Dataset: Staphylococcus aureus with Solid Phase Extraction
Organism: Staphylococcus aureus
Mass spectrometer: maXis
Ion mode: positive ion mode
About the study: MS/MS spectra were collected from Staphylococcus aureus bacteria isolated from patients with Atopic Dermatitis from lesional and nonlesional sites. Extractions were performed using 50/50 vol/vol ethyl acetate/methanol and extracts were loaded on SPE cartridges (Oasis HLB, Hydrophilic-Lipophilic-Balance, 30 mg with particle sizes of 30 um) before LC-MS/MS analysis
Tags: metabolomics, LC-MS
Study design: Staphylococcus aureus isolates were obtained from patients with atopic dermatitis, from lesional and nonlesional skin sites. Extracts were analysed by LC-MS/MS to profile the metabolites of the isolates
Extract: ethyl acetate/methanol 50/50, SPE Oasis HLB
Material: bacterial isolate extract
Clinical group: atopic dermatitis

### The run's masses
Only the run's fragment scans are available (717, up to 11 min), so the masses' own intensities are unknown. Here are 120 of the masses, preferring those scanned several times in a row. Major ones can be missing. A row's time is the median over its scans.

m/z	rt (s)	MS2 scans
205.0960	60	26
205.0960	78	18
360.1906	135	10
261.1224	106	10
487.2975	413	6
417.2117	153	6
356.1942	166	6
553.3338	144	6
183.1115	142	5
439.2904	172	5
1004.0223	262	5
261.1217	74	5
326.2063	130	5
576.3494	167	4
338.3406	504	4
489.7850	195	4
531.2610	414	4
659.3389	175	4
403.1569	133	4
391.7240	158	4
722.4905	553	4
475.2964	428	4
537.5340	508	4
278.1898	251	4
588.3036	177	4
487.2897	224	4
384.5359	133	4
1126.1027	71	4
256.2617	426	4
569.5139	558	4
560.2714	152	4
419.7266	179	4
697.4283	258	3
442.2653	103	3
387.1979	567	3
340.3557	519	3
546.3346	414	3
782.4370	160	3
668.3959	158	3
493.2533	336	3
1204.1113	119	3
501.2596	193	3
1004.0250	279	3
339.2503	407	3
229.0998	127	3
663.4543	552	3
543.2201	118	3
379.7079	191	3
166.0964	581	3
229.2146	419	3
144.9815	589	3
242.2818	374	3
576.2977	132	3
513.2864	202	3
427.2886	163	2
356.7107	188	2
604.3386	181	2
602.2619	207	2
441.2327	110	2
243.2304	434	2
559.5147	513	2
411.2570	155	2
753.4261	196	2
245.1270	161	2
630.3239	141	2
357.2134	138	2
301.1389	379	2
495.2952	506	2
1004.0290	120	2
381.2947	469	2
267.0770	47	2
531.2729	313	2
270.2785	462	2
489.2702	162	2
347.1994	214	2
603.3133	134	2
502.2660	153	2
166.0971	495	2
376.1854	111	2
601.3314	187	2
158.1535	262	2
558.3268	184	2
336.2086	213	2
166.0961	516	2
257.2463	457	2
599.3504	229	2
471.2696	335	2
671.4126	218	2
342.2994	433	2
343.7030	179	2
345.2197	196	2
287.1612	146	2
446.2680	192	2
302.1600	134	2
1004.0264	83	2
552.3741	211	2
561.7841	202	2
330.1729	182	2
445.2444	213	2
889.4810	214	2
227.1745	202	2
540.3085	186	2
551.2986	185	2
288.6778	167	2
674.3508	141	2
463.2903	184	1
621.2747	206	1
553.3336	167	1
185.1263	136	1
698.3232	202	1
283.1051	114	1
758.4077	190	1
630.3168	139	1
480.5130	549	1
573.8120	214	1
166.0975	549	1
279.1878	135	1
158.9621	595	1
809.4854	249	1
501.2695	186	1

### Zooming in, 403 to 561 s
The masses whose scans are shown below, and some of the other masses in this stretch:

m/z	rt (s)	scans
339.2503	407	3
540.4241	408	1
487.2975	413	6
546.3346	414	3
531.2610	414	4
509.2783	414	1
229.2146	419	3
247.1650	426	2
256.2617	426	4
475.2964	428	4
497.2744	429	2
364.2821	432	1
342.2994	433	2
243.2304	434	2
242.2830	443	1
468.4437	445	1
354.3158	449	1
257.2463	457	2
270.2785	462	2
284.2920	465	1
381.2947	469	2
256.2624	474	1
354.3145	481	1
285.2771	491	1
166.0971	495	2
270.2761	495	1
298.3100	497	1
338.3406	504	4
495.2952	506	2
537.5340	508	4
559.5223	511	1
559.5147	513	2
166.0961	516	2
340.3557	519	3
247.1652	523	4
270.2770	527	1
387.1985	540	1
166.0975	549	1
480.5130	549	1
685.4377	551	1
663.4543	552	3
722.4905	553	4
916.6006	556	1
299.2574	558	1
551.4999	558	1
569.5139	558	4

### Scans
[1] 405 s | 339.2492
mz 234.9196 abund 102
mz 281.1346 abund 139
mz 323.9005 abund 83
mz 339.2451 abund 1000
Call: Best ion formula, uncertain: C18H36NaO4+.

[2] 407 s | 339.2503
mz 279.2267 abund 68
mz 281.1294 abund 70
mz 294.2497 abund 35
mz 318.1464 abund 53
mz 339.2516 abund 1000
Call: Best ion formula, uncertain: C18H36NaO4+. Another ion of the same compound would help confirm this.

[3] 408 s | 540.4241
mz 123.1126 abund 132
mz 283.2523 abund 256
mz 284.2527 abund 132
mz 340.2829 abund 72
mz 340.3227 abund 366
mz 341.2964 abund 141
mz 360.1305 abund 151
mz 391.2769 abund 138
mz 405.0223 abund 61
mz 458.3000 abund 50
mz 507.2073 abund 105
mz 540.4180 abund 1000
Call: Best ion formula, uncertain: C31H58NO6+.

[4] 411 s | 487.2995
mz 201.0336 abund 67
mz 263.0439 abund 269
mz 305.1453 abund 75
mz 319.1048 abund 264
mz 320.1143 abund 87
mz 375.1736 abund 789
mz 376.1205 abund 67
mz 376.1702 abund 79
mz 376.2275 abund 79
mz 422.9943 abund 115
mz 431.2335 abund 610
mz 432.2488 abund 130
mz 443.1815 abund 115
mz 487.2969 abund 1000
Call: Tentatively CC(C)(C)c1cc2c(c(C(C)(C)C)c1)OP(=O)(O)Oc1c(cc(C(C)(C)C)cc1C(C)(C)C)C2 (C29H43O4P, [M+H]+). Class: Organic phosphoric acids and derivatives.
Assigned peaks: 487.2969 C29H44O4P+ (precursor); 431.2335 C25H36O4P+ (loss of C4H8); 375.1736 C21H28O4P+; 319.1048 C17H20O4P+; 263.0439 C13H12O4P+
Structure candidates for C29H43O4P [M+H]+, most likely first: CC(C)(C)c1cc2c(c(C(C)(C)C)c1)OP(=O)(O)Oc1c(cc(C(C)(C)C)cc1C(C)(C)C)C2 0.50; CC(C)(C)c1ccc2c(C(C)(C)C)c1Cc1c(C(C)(C)C)ccc(c1C(C)(C)C)OP(=O)(O)O2 0.04; COP1(=O)Oc2c(cc(C(C)(C)C)cc2C(C)(C)C)-c2cc(C(C)(C)C)cc(C(C)(C)C)c2O1 0.04; CC(C)(C)c1cc2c(c(C(C)(C)C)c1)Cc1c(cc(C(C)(C)C)cc1C(C)(C)C)OP(=O)(O)O2 0.04; not listed 0.38

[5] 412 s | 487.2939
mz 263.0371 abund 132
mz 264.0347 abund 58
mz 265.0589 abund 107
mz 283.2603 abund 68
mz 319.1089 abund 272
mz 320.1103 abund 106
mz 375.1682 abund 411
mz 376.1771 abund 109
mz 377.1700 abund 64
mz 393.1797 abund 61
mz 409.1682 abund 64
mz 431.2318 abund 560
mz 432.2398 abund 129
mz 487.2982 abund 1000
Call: Tentatively CC(C)(C)c1cc2c(c(C(C)(C)C)c1)OP(=O)(O)Oc1c(cc(C(C)(C)C)cc1C(C)(C)C)C2 (C29H43O4P, [M+H]+). Class: Organic phosphoric acids and derivatives.
Assigned peaks: 487.2982 C29H44O4P+ (precursor); 431.2318 C25H36O4P+ (loss of C4H8); 375.1682 C21H28O4P+; 319.1089 C17H20O4P+; 265.0589 C13H14O4P+
Structure candidates for C29H43O4P [M+H]+, most likely first: CC(C)(C)c1cc2c(c(C(C)(C)C)c1)OP(=O)(O)Oc1c(cc(C(C)(C)C)cc1C(C)(C)C)C2 0.52; COP1(=O)Oc2c(cc(C(C)(C)C)cc2C(C)(C)C)-c2cc(C(C)(C)C)cc(C(C)(C)C)c2O1 0.03; CC(C)(C)c1cc(C(C)(C)C)c2cc1Cc1cc(c(C(C)(C)C)cc1C(C)(C)C)OP(=O)(O)O2 0.03; not listed 0.42

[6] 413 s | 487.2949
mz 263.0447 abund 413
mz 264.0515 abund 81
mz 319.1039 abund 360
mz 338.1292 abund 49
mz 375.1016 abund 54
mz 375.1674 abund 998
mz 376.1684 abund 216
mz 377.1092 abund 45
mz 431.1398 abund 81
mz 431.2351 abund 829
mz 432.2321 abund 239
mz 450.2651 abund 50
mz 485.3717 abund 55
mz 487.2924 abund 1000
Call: Best ion formula, uncertain: C29H44O4P+. A better scan would help confirm this.
Assigned peaks: 487.2924 C29H44O4P+ (precursor); 431.2351 C25H36O4P+ (loss of C4H8); 375.1674 C21H28O4P+; 263.0447 C13H12O4P+
Structure candidates for C29H43O4P [M+H]+, most likely first: CC(C)(C)c1cc2c(c(C(C)(C)C)c1)OP(=O)(O)Oc1c(cc(C(C)(C)C)cc1C(C)(C)C)C2 0.31; not listed 0.69

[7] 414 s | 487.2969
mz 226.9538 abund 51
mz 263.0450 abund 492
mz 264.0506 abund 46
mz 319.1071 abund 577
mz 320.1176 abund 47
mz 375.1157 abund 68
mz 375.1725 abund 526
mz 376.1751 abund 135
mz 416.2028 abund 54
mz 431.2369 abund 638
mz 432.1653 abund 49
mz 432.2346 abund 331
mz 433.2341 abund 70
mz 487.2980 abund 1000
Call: Tentatively CC(C)(C)c1cc2c(c(C(C)(C)C)c1)OP(=O)(O)Oc1c(cc(C(C)(C)C)cc1C(C)(C)C)C2 (C29H43O4P, [M+H]+). Class: Organic phosphoric acids and derivatives.
Assigned peaks: 487.2980 C29H44O4P+ (precursor); 431.2369 C25H36O4P+ (loss of C4H8); 375.1725 C21H28O4P+; 319.1071 C17H20O4P+; 263.0450 C13H12O4P+
Structure candidates for C29H43O4P [M+H]+, most likely first: CC(C)(C)c1cc2c(c(C(C)(C)C)c1)OP(=O)(O)Oc1c(cc(C(C)(C)C)cc1C(C)(C)C)C2 0.55; COP1(=O)Oc2c(cc(C(C)(C)C)cc2C(C)(C)C)-c2cc(C(C)(C)C)cc(C(C)(C)C)c2O1 0.03; CC(C)(C)c1cc(C(C)(C)C)c2cc1Cc1cc(c(C(C)(C)C)cc1C(C)(C)C)OP(=O)(O)O2 0.03; not listed 0.39

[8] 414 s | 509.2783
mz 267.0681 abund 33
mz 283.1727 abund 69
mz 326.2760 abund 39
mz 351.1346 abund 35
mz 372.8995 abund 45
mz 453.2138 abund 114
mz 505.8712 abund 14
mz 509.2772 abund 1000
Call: Elutes with scan 4, and the two masses fit one molecule, C29H43O4P, as [M+H]+ there and [M+Na]+ here. So this ion is probably C29H43NaO4P+.

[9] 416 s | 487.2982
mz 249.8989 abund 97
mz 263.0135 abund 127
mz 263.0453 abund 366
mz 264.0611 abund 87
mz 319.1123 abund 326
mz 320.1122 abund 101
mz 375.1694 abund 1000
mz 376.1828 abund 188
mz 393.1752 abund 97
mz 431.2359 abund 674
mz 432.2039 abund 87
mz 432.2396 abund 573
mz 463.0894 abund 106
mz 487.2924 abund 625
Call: Best ion formula, uncertain: C29H44O4P+. A better scan would help confirm this.
Assigned peaks: 487.2924 C29H44O4P+ (precursor); 431.2359 C25H36O4P+ (loss of C4H8); 375.1694 C21H28O4P+
Structure candidates for C29H43O4P [M+H]+, most likely first: CC(C)(C)c1cc2c(c(C(C)(C)C)c1)OP(=O)(O)Oc1c(cc(C(C)(C)C)cc1C(C)(C)C)C2 0.31; not listed 0.69

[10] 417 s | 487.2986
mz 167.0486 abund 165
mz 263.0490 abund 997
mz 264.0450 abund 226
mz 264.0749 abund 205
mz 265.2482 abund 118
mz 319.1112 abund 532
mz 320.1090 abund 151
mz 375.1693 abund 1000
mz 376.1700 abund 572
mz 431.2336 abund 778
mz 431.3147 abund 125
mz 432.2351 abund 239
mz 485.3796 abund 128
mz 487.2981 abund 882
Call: Best ion formula, uncertain: C29H44O4P+. A better scan would help confirm this.

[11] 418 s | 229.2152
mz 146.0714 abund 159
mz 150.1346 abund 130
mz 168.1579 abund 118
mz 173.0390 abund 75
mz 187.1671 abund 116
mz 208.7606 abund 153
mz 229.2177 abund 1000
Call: Ion formula C14H29O2+; adduct and structure open. A better scan would help confirm this.

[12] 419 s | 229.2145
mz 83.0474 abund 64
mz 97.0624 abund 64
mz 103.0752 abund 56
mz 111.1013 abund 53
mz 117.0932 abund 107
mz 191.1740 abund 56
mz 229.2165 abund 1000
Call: Best ion formula, uncertain: C14H29O2+.

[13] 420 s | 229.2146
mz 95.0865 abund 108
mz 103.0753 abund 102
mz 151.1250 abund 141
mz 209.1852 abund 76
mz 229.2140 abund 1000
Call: Best ion formula, uncertain: C14H29O2+.

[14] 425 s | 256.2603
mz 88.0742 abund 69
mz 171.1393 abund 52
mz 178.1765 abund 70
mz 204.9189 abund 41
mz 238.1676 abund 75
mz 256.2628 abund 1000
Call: Best ion formula, uncertain: C16H34NO+. A better scan would help confirm this.

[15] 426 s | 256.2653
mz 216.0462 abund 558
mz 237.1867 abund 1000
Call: Best ion formula, uncertain: C16H34NO+. A better scan would help confirm this.

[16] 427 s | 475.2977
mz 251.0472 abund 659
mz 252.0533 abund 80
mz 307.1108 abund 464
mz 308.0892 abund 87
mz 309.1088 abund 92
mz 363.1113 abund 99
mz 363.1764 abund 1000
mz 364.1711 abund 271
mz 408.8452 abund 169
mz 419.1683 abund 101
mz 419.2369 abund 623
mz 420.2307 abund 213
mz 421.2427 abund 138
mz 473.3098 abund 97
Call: Best ion formula, uncertain: C28H44O4P+. A better scan would help confirm this.

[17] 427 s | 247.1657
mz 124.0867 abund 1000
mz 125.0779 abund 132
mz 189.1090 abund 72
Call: Ion formula C12H19N6+; adduct and structure open. A better scan would help confirm this.
Assigned peaks: 124.0867 C6H10N3+

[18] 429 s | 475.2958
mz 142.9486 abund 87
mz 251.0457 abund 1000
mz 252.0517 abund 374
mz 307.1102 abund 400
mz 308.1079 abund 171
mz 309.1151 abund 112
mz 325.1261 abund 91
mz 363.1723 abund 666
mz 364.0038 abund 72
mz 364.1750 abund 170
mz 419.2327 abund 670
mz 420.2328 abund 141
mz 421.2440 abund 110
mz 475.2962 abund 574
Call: Likely formula C28H43O4P ([M+H]+, ion C28H44O4P+).
Assigned peaks: 475.2962 C28H44O4P+ (precursor); 421.2440 C24H38O4P+ (loss of C4H6); 419.2327 C24H36O4P+ (loss of C4H8); 363.1723 C20H28O4P+; 307.1102 C16H20O4P+

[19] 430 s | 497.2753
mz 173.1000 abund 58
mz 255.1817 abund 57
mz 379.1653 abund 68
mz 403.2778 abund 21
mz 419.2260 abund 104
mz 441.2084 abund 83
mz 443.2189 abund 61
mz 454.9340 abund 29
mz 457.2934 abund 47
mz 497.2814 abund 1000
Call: Elutes with scan 18, and the two masses fit one molecule, C28H43O4P, as [M+H]+ there and [M+Na]+ here. The ion is then C28H43NaO4P+.

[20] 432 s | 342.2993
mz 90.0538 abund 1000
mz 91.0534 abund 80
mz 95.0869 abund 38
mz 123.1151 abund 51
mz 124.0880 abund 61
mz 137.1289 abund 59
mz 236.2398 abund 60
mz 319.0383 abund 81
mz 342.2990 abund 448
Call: Best ion formula, uncertain: C20H40NO3+.
Assigned peaks: 342.2990 C20H40NO3+ (precursor); 123.1151 C9H15+; 91.0534 C7H7+; 90.0538 C3H8NO2+

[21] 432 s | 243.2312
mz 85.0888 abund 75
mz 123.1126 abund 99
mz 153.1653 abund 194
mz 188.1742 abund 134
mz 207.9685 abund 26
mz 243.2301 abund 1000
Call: Best ion formula, uncertain: C15H31O2+. A better scan would help confirm this.

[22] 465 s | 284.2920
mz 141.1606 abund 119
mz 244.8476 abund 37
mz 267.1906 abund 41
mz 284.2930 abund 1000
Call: Best ion formula, uncertain: C18H38NO+.

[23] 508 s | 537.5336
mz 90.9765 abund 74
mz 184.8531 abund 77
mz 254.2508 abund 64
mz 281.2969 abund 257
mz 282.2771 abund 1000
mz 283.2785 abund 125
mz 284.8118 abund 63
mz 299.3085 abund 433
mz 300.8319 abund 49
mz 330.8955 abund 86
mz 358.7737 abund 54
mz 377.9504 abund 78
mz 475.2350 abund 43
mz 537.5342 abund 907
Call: Tentatively N-[2-(hexadecanoylamino)ethyl]hexadecanamide, CCCCCCCCCCCCCCCC(=O)NCCNC(=O)CCCCCCCCCCCCCCC or a related isomer (C34H68N2O2, [M+H]+). Class: Fatty Acyls.
Assigned peaks: 537.5342 C34H69N2O2+ (precursor); 282.2771 C18H36NO+; 281.2969 C18H37N2+

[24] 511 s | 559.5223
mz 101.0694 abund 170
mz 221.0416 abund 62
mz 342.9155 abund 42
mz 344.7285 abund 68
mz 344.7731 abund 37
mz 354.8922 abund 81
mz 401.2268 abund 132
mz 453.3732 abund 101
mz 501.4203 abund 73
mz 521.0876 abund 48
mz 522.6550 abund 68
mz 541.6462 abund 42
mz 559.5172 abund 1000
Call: Ion formula C34H68N2NaO2+; adduct and structure open. Another ion of the same compound would help confirm this.

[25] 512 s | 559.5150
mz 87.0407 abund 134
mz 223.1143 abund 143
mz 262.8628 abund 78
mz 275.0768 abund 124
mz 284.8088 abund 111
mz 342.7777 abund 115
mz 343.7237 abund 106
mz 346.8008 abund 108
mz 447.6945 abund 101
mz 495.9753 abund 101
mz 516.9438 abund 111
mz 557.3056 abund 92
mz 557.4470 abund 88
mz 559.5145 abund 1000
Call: Ion formula C34H68N2NaO2+; adduct and structure open. Another ion of the same compound would help confirm this.

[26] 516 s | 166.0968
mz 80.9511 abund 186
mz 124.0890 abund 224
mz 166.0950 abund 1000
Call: Ion formula C8H12N3O+; adduct and structure open. A better scan would help confirm this.

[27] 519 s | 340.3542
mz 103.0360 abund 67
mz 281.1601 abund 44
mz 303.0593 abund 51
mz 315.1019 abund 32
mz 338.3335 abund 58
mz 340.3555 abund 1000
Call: Ion formula C22H46NO+; adduct and structure open. A better scan would help confirm this.

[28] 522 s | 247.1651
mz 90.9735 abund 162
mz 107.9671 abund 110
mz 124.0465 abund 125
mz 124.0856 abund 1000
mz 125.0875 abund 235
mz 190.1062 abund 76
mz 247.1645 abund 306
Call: Best ion formula, uncertain: C12H19N6+.
Assigned peaks: 247.1645 C12H19N6+ (precursor); 190.1062 C9H12N5+ (loss of C3H7N); 124.0856 C6H10N3+

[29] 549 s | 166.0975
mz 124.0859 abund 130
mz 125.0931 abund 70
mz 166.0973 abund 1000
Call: Best ion formula, uncertain: C8H12N3O+.
Assigned peaks: 166.0973 C8H12N3O+ (precursor); 124.0859 C6H10N3+ (loss of C2H2O)

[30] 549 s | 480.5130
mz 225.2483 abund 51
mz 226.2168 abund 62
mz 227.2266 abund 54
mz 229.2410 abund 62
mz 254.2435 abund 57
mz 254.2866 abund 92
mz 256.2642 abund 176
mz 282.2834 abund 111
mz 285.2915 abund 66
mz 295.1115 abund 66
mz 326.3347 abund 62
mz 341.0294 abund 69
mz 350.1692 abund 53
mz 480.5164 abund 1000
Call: Best ion formula, uncertain: C32H66NO+. A better scan would help confirm this.

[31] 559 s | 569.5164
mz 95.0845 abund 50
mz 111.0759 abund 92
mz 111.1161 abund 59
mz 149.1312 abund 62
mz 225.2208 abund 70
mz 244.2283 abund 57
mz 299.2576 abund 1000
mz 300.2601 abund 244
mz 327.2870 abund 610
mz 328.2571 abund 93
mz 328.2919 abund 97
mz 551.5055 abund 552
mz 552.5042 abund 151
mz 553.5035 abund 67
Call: Best ion formula, uncertain: C35H69O5+.
Assigned peaks: 551.5055 C35H67O4+ (loss of H2O); 327.2870 C20H39O3+; 299.2576 C18H35O3+; 225.2208 C15H29O+; 149.1312 C11H17+; 111.1161 C8H15+; 95.0845 C7H11+

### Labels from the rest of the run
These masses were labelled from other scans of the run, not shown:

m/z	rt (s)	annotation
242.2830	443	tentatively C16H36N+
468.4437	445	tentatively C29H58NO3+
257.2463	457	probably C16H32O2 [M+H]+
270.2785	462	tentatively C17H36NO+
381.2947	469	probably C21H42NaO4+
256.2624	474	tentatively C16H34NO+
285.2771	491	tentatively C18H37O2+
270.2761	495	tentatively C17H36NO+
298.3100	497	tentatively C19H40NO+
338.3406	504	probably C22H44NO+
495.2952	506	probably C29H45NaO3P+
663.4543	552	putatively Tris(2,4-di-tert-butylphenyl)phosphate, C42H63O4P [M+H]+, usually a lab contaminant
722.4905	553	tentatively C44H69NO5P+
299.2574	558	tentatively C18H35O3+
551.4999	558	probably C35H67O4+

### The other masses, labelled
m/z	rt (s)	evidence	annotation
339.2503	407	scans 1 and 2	tentatively C18H36NaO4+
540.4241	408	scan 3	tentatively C31H58NO6+
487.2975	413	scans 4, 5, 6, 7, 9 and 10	tentatively CC(C)(C)c1cc2c(c(C(C)(C)C)c1)OP(=O)(O)Oc1c(cc(C(C)(C)C)cc1C(C)(C)C)C2, C29H43O4P [M+H]+, usually a lab contaminant
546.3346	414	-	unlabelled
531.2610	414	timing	probably [M+2Na-H]+ of the molecule that gives 487.2975 (C29H43O4P), usually a lab contaminant
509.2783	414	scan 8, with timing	probably [M+Na]+ of the molecule that gives 487.2975 (C29H43O4P), usually a lab contaminant
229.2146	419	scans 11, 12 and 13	probably C14H29O2+
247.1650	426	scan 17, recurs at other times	probably C12H19N6+ (perhaps background, or a peak's tail)
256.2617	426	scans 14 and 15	tentatively C16H34NO+
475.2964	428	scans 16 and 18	probably C28H43O4P [M+H]+
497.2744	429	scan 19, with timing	probably [M+Na]+ of the molecule that gives 475.2964 (C28H43O4P)
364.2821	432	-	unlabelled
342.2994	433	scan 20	tentatively C20H40NO3+
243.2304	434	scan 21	tentatively C15H31O2+
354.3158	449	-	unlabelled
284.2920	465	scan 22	tentatively C18H38NO+
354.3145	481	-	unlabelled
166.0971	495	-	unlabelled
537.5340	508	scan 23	tentatively N-[2-(hexadecanoylamino)ethyl]hexadecanamide or an isomer, C34H68N2O2 [M+H]+, usually a lab contaminant
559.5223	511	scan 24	probably C34H68N2NaO2+
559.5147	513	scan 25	probably C34H68N2NaO2+
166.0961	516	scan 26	probably C8H12N3O+
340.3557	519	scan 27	probably C22H46NO+
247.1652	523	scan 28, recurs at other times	tentatively C12H19N6+ (perhaps background, or a peak's tail)
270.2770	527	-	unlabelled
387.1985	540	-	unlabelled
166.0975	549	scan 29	tentatively C8H12N3O+
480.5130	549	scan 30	tentatively C32H66NO+
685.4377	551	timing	probably [M+Na]+ of the molecule that gives 663.4543 (putatively Tris(2,4-di-tert-butylphenyl)phosphate), usually a lab contaminant
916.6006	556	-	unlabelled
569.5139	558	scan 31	tentatively C35H69O5+

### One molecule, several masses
- At 413 s, 3 masses probably come from one molecule, tentatively CC(C)(C)c1cc2c(c(C(C)(C)C)c1)OP(=O)(O)Oc1c(cc(C(C)(C)C)cc1C(C)(C)C)C2 (C29H43O4P), usually a lab contaminant: 487.2975 [M+H]+, 509.2783 [M+Na]+ and 531.2610 [M+2Na-H]+.
- At 428 s, 2 masses probably come from one molecule, C28H43O4P: 475.2964 [M+H]+ and 497.2744 [M+Na]+.
- At 552 s, 2 masses probably come from one molecule, putatively Tris(2,4-di-tert-butylphenyl)phosphate (C42H63O4P), usually a lab contaminant: 663.4543 [M+H]+ and 685.4377 [M+Na]+.